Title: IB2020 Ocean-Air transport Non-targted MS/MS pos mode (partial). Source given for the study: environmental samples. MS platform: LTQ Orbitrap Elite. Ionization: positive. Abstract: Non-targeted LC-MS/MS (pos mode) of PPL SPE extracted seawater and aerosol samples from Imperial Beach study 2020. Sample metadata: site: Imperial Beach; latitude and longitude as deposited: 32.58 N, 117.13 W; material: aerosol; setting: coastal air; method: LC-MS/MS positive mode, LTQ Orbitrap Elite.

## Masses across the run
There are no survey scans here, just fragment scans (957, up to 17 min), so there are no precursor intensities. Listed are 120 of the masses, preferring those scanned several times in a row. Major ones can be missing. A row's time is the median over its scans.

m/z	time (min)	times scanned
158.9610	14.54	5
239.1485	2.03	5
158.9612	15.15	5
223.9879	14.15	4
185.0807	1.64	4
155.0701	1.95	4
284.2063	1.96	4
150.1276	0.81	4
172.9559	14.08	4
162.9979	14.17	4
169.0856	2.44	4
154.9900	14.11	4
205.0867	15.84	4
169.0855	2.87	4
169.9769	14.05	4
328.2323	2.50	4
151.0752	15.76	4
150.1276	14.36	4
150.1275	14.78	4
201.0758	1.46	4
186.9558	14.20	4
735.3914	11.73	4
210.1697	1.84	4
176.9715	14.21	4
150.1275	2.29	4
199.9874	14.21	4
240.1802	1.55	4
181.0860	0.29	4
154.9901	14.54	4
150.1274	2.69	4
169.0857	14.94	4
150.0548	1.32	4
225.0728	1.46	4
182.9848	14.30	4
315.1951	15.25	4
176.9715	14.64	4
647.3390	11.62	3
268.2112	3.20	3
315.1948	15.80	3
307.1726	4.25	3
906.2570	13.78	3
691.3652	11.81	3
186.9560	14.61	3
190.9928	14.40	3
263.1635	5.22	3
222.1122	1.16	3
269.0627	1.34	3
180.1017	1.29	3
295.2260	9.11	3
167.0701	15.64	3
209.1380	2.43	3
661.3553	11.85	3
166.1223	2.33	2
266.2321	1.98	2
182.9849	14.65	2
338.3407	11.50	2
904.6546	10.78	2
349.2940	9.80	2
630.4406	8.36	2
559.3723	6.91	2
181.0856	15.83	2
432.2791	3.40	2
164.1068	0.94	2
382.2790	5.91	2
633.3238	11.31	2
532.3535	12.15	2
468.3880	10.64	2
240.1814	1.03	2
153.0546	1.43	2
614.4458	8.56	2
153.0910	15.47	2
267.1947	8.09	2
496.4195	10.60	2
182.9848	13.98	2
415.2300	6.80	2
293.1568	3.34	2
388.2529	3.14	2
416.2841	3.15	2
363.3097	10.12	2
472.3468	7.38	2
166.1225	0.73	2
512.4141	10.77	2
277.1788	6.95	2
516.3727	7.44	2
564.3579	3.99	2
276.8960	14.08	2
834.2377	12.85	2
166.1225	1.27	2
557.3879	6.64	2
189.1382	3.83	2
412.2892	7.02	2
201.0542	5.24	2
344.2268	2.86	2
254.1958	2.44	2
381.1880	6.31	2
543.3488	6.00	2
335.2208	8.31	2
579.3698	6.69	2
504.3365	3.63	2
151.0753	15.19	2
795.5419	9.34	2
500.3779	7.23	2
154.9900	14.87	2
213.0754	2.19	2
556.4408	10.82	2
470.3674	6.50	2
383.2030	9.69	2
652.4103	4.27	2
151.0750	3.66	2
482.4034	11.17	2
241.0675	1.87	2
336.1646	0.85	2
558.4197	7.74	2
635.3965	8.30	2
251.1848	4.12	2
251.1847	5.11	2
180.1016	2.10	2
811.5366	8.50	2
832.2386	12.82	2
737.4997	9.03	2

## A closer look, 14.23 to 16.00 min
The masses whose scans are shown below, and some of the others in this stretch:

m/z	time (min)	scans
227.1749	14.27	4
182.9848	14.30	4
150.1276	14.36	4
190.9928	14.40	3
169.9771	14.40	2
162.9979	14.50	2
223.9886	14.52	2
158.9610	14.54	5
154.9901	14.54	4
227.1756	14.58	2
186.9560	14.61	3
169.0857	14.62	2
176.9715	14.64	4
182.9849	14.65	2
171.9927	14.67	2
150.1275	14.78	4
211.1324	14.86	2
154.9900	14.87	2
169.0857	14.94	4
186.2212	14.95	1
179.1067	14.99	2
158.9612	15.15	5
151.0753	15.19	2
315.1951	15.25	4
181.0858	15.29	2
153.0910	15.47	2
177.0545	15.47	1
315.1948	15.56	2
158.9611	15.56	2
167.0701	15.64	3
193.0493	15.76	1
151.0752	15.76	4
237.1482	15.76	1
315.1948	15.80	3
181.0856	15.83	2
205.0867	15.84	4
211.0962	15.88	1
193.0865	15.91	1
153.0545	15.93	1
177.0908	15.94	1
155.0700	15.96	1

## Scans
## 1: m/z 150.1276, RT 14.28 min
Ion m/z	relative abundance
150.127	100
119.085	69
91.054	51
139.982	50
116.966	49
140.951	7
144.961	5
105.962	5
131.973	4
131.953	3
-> Ion formula C10H16N+; adduct and structure open.
Peaks:
m/z 150.127 C10H16N+ precursor
m/z 119.085 C9H11+
m/z 91.054 C7H7+

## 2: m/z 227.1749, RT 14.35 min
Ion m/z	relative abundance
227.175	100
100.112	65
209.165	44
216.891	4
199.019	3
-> Ion formula C12H23N2O2+; adduct and structure open.
Peaks:
m/z 227.175 C12H23N2O2+ precursor
m/z 209.165 C12H21N2O+
m/z 100.112 C6H14N+

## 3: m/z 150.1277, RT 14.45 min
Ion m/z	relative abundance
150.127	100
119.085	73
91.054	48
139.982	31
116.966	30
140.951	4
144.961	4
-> Ion formula C10H16N+; adduct and structure open. Likely class: Benzene and substituted derivatives.
Peaks:
m/z 150.127 C10H16N+ precursor
m/z 119.085 C9H11+
m/z 91.054 C7H7+

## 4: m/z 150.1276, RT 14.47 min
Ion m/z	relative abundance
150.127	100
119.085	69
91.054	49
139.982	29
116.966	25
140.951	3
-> Ion formula C10H16N+; adduct and structure open.
Peaks:
m/z 150.127 C10H16N+ precursor
m/z 119.085 C9H11+
m/z 91.054 C7H7+

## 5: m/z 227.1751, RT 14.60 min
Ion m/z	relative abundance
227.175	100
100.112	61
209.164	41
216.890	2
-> Ion formula C12H23N2O2+; adduct and structure open.
Peaks:
m/z 227.175 C12H23N2O2+ precursor
m/z 209.164 C12H21N2O+
m/z 100.112 C6H14N+

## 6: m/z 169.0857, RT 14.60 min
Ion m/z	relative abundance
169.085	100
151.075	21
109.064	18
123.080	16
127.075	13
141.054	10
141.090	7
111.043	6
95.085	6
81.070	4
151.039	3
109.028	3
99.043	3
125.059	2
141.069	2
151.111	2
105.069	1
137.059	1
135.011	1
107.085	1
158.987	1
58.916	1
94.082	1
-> C9H13O3+; most likely C9H12O3 as [M+H]+. No structure assigned.
Chance of each structure for C9H12O3 [M+H]+:
3-methyl-2-(3-oxobutyl)-2H-furan-5-one, CC(=O)CCC1OC(=O)C=C1C 0.11
3,5-dimethyl-5-(2-oxopropyl)furan-2-one, CC(=O)CC1(C)C=C(C)C(=O)O1 0.04
8-oxaspiro[4.5]decane-7,9-dione, O=C1CC2(CCCC2)CC(=O)O1 0.03
other 0.82
Peaks:
m/z 169.085 C9H13O3+ precursor
m/z 151.075 C9H11O2+
m/z 141.090 C8H13O2+
m/z 141.054 C7H9O3+
m/z 137.059 C8H9O2+
m/z 127.075 C7H11O2+
m/z 125.059 C7H9O2+
m/z 123.080 C8H11O+
m/z 111.043 C6H7O2+
m/z 109.064 C7H9O+
m/z 109.028 C6H5O2+
m/z 107.085 C8H11+
m/z 105.069 C8H9+
m/z 99.043 C5H7O2+
m/z 95.085 C7H11+
m/z 81.070 C6H9+

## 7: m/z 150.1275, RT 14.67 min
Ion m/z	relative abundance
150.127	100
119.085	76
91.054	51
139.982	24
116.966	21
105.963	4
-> Ion formula C10H16N+; adduct and structure open.
Peaks:
m/z 150.127 C10H16N+ precursor
m/z 119.085 C9H11+
m/z 91.054 C7H7+

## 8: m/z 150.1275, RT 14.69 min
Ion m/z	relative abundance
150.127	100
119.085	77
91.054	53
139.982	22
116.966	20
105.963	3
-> Ion formula C10H16N+; adduct and structure open.
Peaks:
m/z 150.127 C10H16N+ precursor
m/z 119.085 C9H11+
m/z 91.054 C7H7+

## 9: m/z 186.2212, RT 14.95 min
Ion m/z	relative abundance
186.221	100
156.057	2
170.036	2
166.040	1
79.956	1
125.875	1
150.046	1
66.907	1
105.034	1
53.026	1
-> Ion formula probably C12H28N+.

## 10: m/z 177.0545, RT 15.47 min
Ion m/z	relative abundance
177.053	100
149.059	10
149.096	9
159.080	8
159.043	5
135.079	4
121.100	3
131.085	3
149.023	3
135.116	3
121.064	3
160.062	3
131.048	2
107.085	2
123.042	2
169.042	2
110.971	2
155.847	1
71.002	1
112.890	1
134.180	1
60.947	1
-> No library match. Formula: undetermined. Mass differences fit H2O to 159.043, CO to 149.059, C2H4 to 149.023, CH2O2 to 131.048. Fragments with one fitting formula: 149.023 C8H5O3+. Commonly read as 149.023 (phthalate), though other structures fit.

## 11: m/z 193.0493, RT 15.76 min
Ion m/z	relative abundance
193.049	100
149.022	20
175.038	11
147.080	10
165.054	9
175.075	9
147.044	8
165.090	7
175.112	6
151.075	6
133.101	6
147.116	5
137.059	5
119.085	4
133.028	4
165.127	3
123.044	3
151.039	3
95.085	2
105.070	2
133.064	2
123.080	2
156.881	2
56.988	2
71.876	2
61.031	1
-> Ion formula C10H9O4+; adduct and structure open.
Peaks:
m/z 193.049 C10H9O4+ precursor
m/z 175.038 C10H7O3+
m/z 165.054 C9H9O3+
m/z 151.039 C8H7O3+
m/z 149.022 C8H5O3+
m/z 147.044 C9H7O2+
m/z 137.059 C8H9O2+
m/z 133.028 C8H5O2+
m/z 123.044 C7H7O2+
m/z 105.070 C8H9+

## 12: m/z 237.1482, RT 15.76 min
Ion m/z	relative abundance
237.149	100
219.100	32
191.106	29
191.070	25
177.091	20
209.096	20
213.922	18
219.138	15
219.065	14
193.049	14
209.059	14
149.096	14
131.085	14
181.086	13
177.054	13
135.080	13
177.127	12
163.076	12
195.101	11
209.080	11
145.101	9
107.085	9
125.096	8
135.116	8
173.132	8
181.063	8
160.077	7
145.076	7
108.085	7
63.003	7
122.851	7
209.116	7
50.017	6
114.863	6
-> Ion formula probably C14H21O3+.

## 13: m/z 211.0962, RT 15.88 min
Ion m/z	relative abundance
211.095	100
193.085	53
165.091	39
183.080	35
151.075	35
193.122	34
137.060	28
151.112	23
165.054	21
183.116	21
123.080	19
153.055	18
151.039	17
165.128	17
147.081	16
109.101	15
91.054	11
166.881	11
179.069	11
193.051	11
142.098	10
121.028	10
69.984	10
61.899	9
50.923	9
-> C11H15O4+; most likely C11H14O4 as [M+H]+. No structure assigned.
Chance of each structure for C11H14O4 [M+H]+:
Sinapyl alcohol, COc1cc(C=CCO)cc(OC)c1O 0.07
COc1ccc(CCC(=O)O)cc1OC 0.04
other 0.89
Peaks:
m/z 211.095 C11H15O4+ precursor
m/z 193.085 C11H13O3+
m/z 179.069 C10H11O3+
m/z 165.091 C10H13O2+
m/z 165.054 C9H9O3+
m/z 153.055 C8H9O3+
m/z 151.075 C9H11O2+
m/z 151.039 C8H7O3+
m/z 147.081 C10H11O+
m/z 137.060 C8H9O2+
m/z 123.080 C8H11O+
m/z 121.028 C7H5O2+
m/z 109.101 C8H13+
m/z 91.054 C7H7+

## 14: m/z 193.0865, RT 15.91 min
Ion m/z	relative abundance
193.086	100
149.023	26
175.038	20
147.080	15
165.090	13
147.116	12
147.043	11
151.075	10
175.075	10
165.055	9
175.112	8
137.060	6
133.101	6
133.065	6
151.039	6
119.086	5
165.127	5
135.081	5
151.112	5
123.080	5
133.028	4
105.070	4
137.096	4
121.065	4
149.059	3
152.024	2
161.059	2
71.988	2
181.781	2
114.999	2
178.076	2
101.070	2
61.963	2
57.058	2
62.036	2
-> Elutes with scan 13, and the two masses fit one molecule, C11H14O4, as [M+H]+ there and [M+H-H2O]+ here. The ion is then C11H13O3+.
Peaks:
m/z 193.086 C11H13O3+ precursor
m/z 175.075 C11H11O2+
m/z 165.090 C10H13O2+
m/z 161.059 C10H9O2+
m/z 151.075 C9H11O2+
m/z 151.039 C8H7O3+
m/z 149.059 C9H9O2+
m/z 149.023 C8H5O3+
m/z 147.080 C10H11O+
m/z 147.043 C9H7O2+
m/z 137.096 C9H13O+
m/z 137.060 C8H9O2+
m/z 135.081 C9H11O+
m/z 133.065 C9H9O+
m/z 133.028 C8H5O2+
m/z 123.080 C8H11O+
m/z 121.065 C8H9O+
m/z 119.086 C9H11+
m/z 105.070 C8H9+

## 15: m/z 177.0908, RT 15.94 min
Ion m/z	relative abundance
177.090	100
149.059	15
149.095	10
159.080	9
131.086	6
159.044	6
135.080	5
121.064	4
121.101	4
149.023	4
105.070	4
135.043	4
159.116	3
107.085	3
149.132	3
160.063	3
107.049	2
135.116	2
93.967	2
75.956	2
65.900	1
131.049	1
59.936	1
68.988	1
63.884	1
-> Ion formula C11H13O2+; adduct and structure open.
Peaks:
m/z 177.090 C11H13O2+ precursor
m/z 159.080 C11H11O+
m/z 149.095 C10H13O+
m/z 149.059 C9H9O2+
m/z 135.080 C9H11O+
m/z 135.043 C8H7O2+
m/z 131.086 C10H11+
m/z 131.049 C9H7O+
m/z 121.101 C9H13+
m/z 121.064 C8H9O+
m/z 107.085 C8H11+
m/z 107.049 C7H7O+
m/z 105.070 C8H9+

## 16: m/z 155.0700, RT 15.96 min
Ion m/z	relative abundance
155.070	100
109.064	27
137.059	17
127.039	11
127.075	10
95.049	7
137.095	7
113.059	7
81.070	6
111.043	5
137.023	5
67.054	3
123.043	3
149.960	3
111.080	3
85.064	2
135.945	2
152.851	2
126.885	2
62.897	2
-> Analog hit: 3,4-dihydroxyphenylglycol | OCC(O)c1ccc(O)c(O)c1 | [M+H-H2O]+ | delta +2.0157 | +H2. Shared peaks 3, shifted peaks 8. That gives C8H11O3+. The formula is firmer than the structure.
Peaks:
m/z 155.070 C8H11O3+ precursor
m/z 137.059 C8H9O2+
m/z 127.075 C7H11O2+
m/z 123.043 C7H7O2+
m/z 113.059 C6H9O2+
m/z 111.080 C7H11O+
m/z 111.043 C6H7O2+
m/z 109.064 C7H9O+
m/z 95.049 C6H7O+
m/z 85.064 C5H9O+
m/z 81.070 C6H9+

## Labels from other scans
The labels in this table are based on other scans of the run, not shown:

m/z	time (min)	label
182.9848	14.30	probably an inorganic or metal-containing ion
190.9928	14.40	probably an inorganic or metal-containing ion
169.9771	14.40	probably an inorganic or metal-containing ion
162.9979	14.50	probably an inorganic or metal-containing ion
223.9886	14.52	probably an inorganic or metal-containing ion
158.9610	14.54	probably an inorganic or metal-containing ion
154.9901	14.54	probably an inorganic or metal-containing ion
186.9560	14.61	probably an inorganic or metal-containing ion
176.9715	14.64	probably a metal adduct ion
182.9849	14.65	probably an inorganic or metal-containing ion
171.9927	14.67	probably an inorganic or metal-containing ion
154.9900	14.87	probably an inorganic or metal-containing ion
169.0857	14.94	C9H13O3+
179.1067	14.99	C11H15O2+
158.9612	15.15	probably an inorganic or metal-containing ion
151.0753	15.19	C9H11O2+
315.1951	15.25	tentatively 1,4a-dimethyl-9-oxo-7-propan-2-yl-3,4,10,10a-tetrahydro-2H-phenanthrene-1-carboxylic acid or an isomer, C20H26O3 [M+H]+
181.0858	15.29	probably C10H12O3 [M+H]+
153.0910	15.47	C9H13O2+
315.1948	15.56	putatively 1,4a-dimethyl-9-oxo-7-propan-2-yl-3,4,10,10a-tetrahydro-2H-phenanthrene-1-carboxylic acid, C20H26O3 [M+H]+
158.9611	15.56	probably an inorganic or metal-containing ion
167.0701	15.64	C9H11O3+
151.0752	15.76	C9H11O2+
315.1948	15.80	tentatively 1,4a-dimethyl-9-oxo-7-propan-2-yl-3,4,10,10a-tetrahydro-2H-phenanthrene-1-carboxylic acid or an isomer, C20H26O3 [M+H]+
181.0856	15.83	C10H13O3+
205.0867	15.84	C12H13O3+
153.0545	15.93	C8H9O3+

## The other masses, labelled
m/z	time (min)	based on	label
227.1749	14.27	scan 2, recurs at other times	C12H23N2O2+ (perhaps background, or a peak's tail)
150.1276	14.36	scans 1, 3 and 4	C10H16N+
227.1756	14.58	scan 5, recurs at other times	C12H23N2O2+ (perhaps background, or a peak's tail)
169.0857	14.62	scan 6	probably C9H12O3 [M+H]+
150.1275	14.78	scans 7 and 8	C10H16N+
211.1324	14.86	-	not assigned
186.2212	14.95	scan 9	tentatively C12H28N+
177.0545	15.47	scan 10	not assigned
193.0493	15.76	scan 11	C10H9O4+
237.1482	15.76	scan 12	tentatively C14H21O3+
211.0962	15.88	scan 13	probably C11H14O4 [M+H]+
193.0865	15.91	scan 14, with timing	probably [M+H-H2O]+ of the molecule that gives 211.0962 (C11H14O4)
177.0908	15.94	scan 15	C11H13O2+
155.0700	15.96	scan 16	C8H11O3+

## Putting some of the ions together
- At 15.88 min, 2 masses probably come from one molecule, C11H14O4: 211.0962 [M+H]+ and 193.0865 [M+H-H2O]+.